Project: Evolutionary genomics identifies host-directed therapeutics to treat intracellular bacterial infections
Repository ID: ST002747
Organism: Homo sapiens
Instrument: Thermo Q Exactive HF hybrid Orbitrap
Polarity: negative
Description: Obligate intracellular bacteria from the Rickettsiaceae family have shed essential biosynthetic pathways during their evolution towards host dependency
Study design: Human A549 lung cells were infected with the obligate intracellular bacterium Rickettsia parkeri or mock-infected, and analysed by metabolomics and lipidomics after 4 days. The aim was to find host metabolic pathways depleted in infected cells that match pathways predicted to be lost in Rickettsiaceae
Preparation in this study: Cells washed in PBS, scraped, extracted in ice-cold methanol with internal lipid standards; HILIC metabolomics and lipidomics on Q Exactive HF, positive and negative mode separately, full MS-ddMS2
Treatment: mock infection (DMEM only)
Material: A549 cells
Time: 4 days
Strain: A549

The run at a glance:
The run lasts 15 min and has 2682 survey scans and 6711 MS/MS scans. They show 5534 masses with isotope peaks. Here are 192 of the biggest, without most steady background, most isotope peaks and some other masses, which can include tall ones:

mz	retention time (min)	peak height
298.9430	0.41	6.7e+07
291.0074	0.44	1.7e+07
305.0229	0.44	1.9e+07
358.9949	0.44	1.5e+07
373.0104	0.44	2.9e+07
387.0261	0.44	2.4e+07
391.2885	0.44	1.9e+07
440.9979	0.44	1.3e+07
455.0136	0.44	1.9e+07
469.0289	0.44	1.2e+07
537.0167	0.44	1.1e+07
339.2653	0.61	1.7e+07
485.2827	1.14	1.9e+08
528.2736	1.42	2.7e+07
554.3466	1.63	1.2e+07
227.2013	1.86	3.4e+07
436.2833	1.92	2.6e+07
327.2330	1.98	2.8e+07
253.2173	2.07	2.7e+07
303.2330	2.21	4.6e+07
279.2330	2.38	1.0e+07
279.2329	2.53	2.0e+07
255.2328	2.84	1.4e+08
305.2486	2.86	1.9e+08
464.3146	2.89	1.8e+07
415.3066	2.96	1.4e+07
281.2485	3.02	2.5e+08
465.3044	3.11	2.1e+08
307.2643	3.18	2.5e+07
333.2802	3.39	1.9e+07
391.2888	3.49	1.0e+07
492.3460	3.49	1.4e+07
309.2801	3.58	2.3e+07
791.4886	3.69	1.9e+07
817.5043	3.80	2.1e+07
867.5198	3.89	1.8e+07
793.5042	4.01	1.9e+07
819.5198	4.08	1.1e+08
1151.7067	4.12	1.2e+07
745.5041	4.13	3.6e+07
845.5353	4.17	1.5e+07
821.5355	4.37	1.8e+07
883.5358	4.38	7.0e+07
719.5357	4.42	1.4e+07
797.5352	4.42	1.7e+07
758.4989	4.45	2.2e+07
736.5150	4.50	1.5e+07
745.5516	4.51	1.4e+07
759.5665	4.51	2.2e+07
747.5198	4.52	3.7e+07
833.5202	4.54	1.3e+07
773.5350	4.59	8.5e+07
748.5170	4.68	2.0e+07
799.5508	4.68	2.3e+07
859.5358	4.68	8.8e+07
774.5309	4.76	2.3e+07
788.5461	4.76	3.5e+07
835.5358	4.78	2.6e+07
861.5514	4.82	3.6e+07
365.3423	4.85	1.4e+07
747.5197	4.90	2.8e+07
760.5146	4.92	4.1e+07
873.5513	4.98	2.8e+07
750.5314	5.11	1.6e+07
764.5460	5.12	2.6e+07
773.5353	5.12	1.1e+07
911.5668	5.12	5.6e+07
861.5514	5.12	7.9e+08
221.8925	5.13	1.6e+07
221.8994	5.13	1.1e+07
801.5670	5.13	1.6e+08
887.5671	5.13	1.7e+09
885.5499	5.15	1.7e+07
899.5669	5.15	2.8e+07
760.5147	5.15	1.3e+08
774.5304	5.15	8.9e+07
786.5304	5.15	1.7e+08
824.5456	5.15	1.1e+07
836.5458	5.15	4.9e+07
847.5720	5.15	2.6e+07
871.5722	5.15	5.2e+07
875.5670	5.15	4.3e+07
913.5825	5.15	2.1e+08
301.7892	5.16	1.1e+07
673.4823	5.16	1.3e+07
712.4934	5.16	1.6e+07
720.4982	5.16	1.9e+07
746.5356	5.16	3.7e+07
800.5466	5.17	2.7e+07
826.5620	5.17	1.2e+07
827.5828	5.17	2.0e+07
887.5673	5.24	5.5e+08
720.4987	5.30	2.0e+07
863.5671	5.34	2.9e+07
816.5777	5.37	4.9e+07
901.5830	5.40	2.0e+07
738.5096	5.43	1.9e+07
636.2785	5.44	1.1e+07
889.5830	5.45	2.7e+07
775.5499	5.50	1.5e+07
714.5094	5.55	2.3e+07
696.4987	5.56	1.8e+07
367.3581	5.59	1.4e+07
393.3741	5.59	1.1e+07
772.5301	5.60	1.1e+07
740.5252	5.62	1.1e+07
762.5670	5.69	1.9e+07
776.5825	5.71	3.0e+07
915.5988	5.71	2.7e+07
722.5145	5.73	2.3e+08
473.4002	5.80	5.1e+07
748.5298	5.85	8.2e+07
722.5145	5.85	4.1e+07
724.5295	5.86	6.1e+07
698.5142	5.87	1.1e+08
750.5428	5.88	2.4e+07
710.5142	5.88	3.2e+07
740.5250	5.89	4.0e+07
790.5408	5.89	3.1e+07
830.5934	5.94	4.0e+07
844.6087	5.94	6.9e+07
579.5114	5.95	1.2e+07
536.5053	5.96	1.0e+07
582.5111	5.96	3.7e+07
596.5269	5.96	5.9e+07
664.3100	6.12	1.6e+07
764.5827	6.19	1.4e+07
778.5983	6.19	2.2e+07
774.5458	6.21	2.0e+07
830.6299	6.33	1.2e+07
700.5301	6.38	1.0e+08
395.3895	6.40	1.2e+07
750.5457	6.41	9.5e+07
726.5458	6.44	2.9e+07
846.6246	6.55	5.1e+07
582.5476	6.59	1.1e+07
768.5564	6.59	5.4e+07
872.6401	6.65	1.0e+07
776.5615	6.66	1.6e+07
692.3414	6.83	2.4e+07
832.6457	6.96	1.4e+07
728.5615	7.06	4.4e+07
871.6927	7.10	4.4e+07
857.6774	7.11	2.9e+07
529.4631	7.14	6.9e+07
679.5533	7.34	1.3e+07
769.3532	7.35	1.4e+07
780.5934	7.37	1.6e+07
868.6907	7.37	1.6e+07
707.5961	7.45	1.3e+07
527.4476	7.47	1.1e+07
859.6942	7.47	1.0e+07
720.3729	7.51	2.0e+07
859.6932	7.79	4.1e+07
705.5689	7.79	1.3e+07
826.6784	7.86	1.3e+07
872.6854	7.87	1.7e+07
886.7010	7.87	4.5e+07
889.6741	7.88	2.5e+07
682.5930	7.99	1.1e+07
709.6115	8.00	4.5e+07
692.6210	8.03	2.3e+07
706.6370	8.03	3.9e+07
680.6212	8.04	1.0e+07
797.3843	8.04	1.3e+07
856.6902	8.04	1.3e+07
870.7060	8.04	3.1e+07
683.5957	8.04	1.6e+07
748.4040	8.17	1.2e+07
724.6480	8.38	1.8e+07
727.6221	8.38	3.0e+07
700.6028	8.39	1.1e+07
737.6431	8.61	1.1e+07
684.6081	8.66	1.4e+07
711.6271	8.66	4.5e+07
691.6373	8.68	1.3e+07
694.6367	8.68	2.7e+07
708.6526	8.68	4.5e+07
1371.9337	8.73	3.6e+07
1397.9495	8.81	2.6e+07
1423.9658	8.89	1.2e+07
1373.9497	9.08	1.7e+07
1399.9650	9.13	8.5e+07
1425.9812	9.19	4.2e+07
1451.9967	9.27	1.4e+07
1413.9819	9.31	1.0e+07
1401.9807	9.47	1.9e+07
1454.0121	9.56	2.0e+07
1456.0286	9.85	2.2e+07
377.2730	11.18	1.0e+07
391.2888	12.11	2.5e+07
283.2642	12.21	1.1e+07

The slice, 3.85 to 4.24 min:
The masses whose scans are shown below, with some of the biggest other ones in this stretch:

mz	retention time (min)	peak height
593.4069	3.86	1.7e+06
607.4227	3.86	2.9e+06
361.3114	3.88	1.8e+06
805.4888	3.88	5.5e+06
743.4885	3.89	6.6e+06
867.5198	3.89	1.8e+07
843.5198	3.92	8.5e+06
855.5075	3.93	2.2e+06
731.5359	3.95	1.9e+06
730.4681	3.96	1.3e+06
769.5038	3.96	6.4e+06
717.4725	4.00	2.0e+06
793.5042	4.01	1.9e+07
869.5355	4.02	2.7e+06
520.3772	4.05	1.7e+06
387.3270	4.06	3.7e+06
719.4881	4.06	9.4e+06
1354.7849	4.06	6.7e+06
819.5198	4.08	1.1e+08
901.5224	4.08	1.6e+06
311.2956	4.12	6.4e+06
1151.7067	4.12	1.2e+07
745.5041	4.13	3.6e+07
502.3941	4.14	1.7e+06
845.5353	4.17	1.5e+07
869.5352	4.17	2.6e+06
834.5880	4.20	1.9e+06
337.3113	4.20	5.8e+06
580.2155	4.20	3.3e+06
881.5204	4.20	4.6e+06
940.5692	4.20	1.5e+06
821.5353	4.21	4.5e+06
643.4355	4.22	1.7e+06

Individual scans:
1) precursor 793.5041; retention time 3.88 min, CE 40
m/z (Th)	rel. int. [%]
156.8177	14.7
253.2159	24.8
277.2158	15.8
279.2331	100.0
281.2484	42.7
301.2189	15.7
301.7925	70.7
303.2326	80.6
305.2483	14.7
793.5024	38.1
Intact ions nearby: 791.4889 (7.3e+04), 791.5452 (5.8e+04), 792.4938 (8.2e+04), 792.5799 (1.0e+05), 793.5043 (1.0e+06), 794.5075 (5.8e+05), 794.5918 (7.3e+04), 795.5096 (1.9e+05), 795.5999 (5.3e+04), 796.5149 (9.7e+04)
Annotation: C44H74O10P-; most likely C44H75O10P as [M-H]-. No structure assigned. Confidence 0.94. Likely class: Glycerophospholipids.
Peaks: 279.2331 C18H31O2-; 281.2484 C18H33O2-; 303.2326 C20H31O2-; 305.2483 C20H33O2-; 793.5024 precursor

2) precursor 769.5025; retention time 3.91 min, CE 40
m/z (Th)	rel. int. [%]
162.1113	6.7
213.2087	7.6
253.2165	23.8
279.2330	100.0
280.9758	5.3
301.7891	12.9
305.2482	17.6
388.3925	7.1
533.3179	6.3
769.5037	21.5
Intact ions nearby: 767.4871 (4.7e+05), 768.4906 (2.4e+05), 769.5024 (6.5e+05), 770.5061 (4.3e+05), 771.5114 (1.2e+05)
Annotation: C42H74O10P-; most likely C42H75O10P as [M-H]-. No structure assigned. Confidence 0.93. Likely class: Glycerophospholipids.
Peaks: 253.2165 C16H29O2-; 279.2330 C18H31O2-; 305.2482 C20H33O2-; 769.5037 precursor

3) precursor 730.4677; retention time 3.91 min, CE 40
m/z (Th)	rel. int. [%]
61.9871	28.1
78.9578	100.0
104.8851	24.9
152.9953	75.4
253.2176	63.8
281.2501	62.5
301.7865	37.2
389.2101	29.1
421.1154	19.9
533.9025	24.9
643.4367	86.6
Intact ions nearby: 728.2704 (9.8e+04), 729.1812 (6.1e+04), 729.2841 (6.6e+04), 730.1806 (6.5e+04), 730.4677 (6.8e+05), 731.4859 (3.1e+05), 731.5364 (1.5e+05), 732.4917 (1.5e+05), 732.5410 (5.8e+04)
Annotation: [M-H]- of PS 16:1_16:1, C38H70NO10P (rule-based lipid annotation).
Peaks: 152.9953 C3H6O5P-; 253.2176 C16H29O2-; 389.2101 C19H34O6P-

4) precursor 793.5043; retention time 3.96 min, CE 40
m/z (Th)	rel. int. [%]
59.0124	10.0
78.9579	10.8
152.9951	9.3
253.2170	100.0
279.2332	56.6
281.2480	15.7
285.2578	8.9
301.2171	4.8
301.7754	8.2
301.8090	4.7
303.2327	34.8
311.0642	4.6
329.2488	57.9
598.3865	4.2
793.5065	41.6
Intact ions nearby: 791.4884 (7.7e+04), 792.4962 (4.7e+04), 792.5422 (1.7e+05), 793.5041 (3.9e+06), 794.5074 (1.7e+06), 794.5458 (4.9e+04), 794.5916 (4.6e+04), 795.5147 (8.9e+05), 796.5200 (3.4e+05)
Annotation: Fragments are those of a phosphatidylglycerol (or its isomer BMP). Mass fits PG 38:6, C44H75O10P, as [M-H]-.
Peaks: 152.9951 C3H6O5P-; 253.2170 C16H29O2-; 279.2332 C18H31O2-; 281.2480 C18H33O2-; 285.2578 C21H33-; 301.2171 C20H29O2-; 303.2327 C20H31O2-; 329.2488 C22H33O2-; 793.5065 precursor

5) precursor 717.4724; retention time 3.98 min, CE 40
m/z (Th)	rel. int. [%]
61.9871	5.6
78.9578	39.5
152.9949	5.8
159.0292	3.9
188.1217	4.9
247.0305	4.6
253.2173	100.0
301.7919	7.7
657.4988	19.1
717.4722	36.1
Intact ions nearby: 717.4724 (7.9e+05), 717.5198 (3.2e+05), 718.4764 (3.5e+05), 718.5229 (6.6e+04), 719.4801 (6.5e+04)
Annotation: phosphatidylglycerol (or its isomer BMP); PG 16:1_16:1; C38H71O10P; [M-H]-.
Peaks: 152.9949 C3H6O5P-; 253.2173 C16H29O2-; 717.4722 precursor

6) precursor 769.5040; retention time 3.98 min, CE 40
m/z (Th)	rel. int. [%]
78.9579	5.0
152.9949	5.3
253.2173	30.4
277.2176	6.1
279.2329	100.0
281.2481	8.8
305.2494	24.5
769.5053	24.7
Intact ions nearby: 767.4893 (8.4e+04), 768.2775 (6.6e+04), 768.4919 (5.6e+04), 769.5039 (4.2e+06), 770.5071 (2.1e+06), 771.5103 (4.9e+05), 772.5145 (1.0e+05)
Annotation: Lipid: PG 18:2_18:2 (C42H75O10P, [M-H]-).
Peaks: 152.9949 C3H6O5P-; 253.2173 C16H29O2-; 277.2176 C18H29O2-; 279.2329 C18H31O2-; 281.2481 C18H33O2-; 769.5053 precursor

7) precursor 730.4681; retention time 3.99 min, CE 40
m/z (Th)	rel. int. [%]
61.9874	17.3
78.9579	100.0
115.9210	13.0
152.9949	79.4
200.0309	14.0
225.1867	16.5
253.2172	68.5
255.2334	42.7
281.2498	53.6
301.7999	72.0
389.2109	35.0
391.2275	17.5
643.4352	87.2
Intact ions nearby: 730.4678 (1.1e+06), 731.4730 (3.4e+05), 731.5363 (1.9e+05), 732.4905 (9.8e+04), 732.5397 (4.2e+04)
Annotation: The fragments point to phosphatidylserine: PS 16:1_16:1, C38H70NO10P, [M-H]-. Double-bond positions are not determined.
Peaks: 152.9949 C3H6O5P-; 225.1867 C14H25O2-; 253.2172 C16H29O2-; 255.2334 C16H31O2-; 389.2109 C26H29O3-; 391.2275 C26H31O3-; 643.4352 C35H64O8P- loss of C3H5NO2

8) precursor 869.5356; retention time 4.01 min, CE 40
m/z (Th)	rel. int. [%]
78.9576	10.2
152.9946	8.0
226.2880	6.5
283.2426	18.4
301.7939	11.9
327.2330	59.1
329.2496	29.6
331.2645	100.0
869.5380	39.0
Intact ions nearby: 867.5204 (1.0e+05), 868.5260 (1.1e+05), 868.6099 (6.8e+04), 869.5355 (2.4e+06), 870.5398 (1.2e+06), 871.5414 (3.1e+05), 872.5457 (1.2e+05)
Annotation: PG 44:10, C50H79O10P, [M-H]-; phosphatidylglycerol (or its isomer BMP) by its class-specific fragments.
Peaks: 283.2426 C21H31-; 327.2330 C22H31O2-; 331.2645 C22H35O2-; 869.5380 precursor

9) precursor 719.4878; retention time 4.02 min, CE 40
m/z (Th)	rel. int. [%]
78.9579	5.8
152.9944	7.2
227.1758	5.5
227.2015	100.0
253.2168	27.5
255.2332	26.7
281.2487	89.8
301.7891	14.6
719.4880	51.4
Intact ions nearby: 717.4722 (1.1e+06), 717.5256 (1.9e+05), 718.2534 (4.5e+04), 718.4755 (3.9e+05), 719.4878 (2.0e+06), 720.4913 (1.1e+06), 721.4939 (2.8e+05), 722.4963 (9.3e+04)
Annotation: PG 14:0_18:1, C38H73O10P, [M-H]-; phosphatidylglycerol (or its isomer BMP) by its class-specific fragments. Double-bond positions are not determined.
Peaks: 227.2015 C14H27O2-; 253.2168 C16H29O2-; 255.2332 C16H31O2-; 281.2487 C18H33O2-; 719.4880 precursor

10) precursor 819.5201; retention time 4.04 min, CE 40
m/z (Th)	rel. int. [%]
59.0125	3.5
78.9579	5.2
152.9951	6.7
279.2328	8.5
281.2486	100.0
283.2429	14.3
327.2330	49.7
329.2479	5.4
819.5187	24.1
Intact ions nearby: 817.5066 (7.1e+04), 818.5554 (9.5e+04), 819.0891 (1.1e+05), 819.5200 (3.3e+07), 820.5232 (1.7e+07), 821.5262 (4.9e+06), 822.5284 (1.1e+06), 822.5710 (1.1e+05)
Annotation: Level 3: PG 18:1_22:6 | C46H77O10P | [M-H]-. Chain lengths come from the fragments; sn-positions and double-bond positions are open.
Peaks: 152.9951 C3H6O5P-; 279.2328 C18H31O2-; 281.2486 C18H33O2-; 283.2429 C21H31-; 327.2330 C22H31O2-; 329.2479 C22H33O2-; 819.5187 precursor

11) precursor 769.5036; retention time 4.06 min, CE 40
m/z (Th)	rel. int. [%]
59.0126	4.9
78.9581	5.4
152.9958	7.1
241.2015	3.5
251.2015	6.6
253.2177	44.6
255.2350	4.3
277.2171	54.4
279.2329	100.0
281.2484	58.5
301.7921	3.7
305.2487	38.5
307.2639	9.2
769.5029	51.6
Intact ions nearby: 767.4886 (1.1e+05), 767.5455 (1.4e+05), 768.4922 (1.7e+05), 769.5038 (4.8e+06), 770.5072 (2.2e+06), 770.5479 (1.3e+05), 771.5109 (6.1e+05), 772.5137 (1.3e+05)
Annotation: phosphatidylglycerol (or its isomer BMP); PG 36:4; C42H75O10P; [M-H]-.
Peaks: 78.9581 O3P-; 152.9958 C3H6O5P-; 251.2015 C16H27O2-; 253.2177 C16H29O2-; 277.2171 C18H29O2-; 279.2329 C18H31O2-; 281.2484 C18H33O2-; 305.2487 C20H33O2-; 307.2639 C20H35O2-; 769.5029 precursor

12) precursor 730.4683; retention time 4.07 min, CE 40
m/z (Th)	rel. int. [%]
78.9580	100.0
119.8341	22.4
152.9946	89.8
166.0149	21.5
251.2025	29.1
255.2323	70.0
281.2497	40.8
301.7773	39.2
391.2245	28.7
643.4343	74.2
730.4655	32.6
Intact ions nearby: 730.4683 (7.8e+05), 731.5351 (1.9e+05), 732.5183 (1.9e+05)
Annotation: The fragments point to phosphatidylserine: PS 16:0_16:2, C38H70NO10P, [M-H]-.
Peaks: 166.0149 C7H4NO4-; 255.2323 C16H31O2-; 391.2245 C19H36O6P-; 643.4343 C35H64O8P- loss of C3H5NO2; 730.4655 precursor

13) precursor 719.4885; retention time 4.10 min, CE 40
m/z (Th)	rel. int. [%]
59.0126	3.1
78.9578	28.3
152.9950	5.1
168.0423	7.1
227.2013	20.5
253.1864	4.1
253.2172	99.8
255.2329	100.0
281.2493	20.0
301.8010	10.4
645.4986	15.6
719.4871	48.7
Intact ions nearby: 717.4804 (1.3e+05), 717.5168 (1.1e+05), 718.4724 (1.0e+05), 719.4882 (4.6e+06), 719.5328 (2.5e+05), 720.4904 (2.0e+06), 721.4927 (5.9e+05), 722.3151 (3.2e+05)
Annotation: Level 3: PG 16:0_16:1 | C38H73O10P | [M-H]-.
Peaks: 152.9950 C3H6O5P-; 227.2013 C14H27O2-; 253.2172 C16H29O2-; 255.2329 C16H31O2-; 281.2493 C18H33O2-; 719.4871 precursor

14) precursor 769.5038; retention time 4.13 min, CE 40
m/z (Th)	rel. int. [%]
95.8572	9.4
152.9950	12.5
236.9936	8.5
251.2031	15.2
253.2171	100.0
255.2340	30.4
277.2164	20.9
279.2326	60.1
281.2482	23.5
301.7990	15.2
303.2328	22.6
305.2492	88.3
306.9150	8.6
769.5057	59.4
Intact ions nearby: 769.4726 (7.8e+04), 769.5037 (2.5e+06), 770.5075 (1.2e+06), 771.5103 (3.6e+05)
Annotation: Lipid: PG 36:4 (C42H75O10P, [M-H]-).
Peaks: 152.9950 C3H6O5P-; 253.2171 C16H29O2-; 277.2164 C18H29O2-; 279.2326 C18H31O2-; 281.2482 C18H33O2-; 303.2328 C20H31O2-; 305.2492 C20H33O2-; 769.5057 precursor

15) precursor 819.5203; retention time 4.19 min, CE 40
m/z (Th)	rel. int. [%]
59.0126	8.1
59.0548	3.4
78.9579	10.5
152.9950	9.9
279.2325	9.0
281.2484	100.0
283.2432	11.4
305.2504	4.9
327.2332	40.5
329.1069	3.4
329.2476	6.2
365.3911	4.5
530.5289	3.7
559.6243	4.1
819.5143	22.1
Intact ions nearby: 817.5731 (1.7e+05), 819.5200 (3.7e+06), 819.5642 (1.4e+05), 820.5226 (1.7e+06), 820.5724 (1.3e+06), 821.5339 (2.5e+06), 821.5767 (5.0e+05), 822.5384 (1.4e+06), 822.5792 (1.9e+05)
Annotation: Lipid: PG 18:1_22:6 (C46H77O10P, [M-H]-).
Peaks: 152.9950 C3H6O5P-; 279.2325 C18H31O2-; 281.2484 C18H33O2-; 283.2432 C21H31-; 327.2332 C22H31O2-; 329.2476 C22H33O2-; 819.5143 precursor

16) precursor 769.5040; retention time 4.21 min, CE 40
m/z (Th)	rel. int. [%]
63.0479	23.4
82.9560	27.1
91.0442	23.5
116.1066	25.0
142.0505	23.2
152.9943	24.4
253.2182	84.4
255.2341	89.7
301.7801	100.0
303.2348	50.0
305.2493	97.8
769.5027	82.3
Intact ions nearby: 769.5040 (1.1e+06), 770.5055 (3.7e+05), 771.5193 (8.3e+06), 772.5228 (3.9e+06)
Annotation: PG 16:1_20:3, C42H75O10P, [M-H]-; phosphatidylglycerol (or its isomer BMP) by its class-specific fragments. Chain lengths come from the fragments; sn-positions and double-bond positions are open.

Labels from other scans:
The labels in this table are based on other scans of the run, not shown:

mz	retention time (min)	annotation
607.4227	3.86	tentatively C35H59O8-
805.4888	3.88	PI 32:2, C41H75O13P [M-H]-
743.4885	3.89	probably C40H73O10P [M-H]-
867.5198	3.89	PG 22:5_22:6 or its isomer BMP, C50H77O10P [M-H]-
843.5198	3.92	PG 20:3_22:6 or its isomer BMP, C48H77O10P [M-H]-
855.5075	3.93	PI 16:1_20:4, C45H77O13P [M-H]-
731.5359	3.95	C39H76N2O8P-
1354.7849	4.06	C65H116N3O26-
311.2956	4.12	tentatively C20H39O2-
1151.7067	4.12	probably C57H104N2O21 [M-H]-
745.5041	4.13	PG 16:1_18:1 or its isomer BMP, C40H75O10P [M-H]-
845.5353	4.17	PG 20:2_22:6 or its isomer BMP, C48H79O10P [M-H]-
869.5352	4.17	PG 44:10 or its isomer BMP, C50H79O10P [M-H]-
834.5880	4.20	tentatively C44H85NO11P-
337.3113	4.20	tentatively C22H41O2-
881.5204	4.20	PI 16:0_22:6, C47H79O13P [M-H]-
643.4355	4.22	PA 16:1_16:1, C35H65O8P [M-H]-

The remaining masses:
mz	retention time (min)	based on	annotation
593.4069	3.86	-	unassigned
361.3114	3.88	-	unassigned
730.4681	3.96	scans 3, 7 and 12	PS 16:1_16:1, C38H70NO10P [M-H]-
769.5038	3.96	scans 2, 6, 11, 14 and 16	PG 18:2_18:2 or its isomer BMP, C42H75O10P [M-H]-
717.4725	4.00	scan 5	PG 16:1_16:1 or its isomer BMP, C38H71O10P [M-H]-
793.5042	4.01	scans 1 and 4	PG 38:6 or its isomer BMP, C44H75O10P [M-H]-
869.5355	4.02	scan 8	PG 44:10 or its isomer BMP, C50H79O10P [M-H]-
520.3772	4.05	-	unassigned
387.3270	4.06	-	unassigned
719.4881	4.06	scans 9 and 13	PG 14:0_18:1 or its isomer BMP, C38H73O10P [M-H]-
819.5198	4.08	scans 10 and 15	PG 18:1_22:6 or its isomer BMP, C46H77O10P [M-H]-
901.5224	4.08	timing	probably [M-H+CH3COONa]- of the molecule that gives 819.5198 (PG 18:1_22:6 or its isomer BMP)
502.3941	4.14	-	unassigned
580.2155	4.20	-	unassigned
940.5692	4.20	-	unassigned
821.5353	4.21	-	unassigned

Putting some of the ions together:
- At 4.08 min, 2 masses probably come from one molecule, PG 18:1_22:6 or its isomer BMP (C46H77O10P): 819.5198 [M-H]- and 901.5224 [M-H+CH3COONa]-.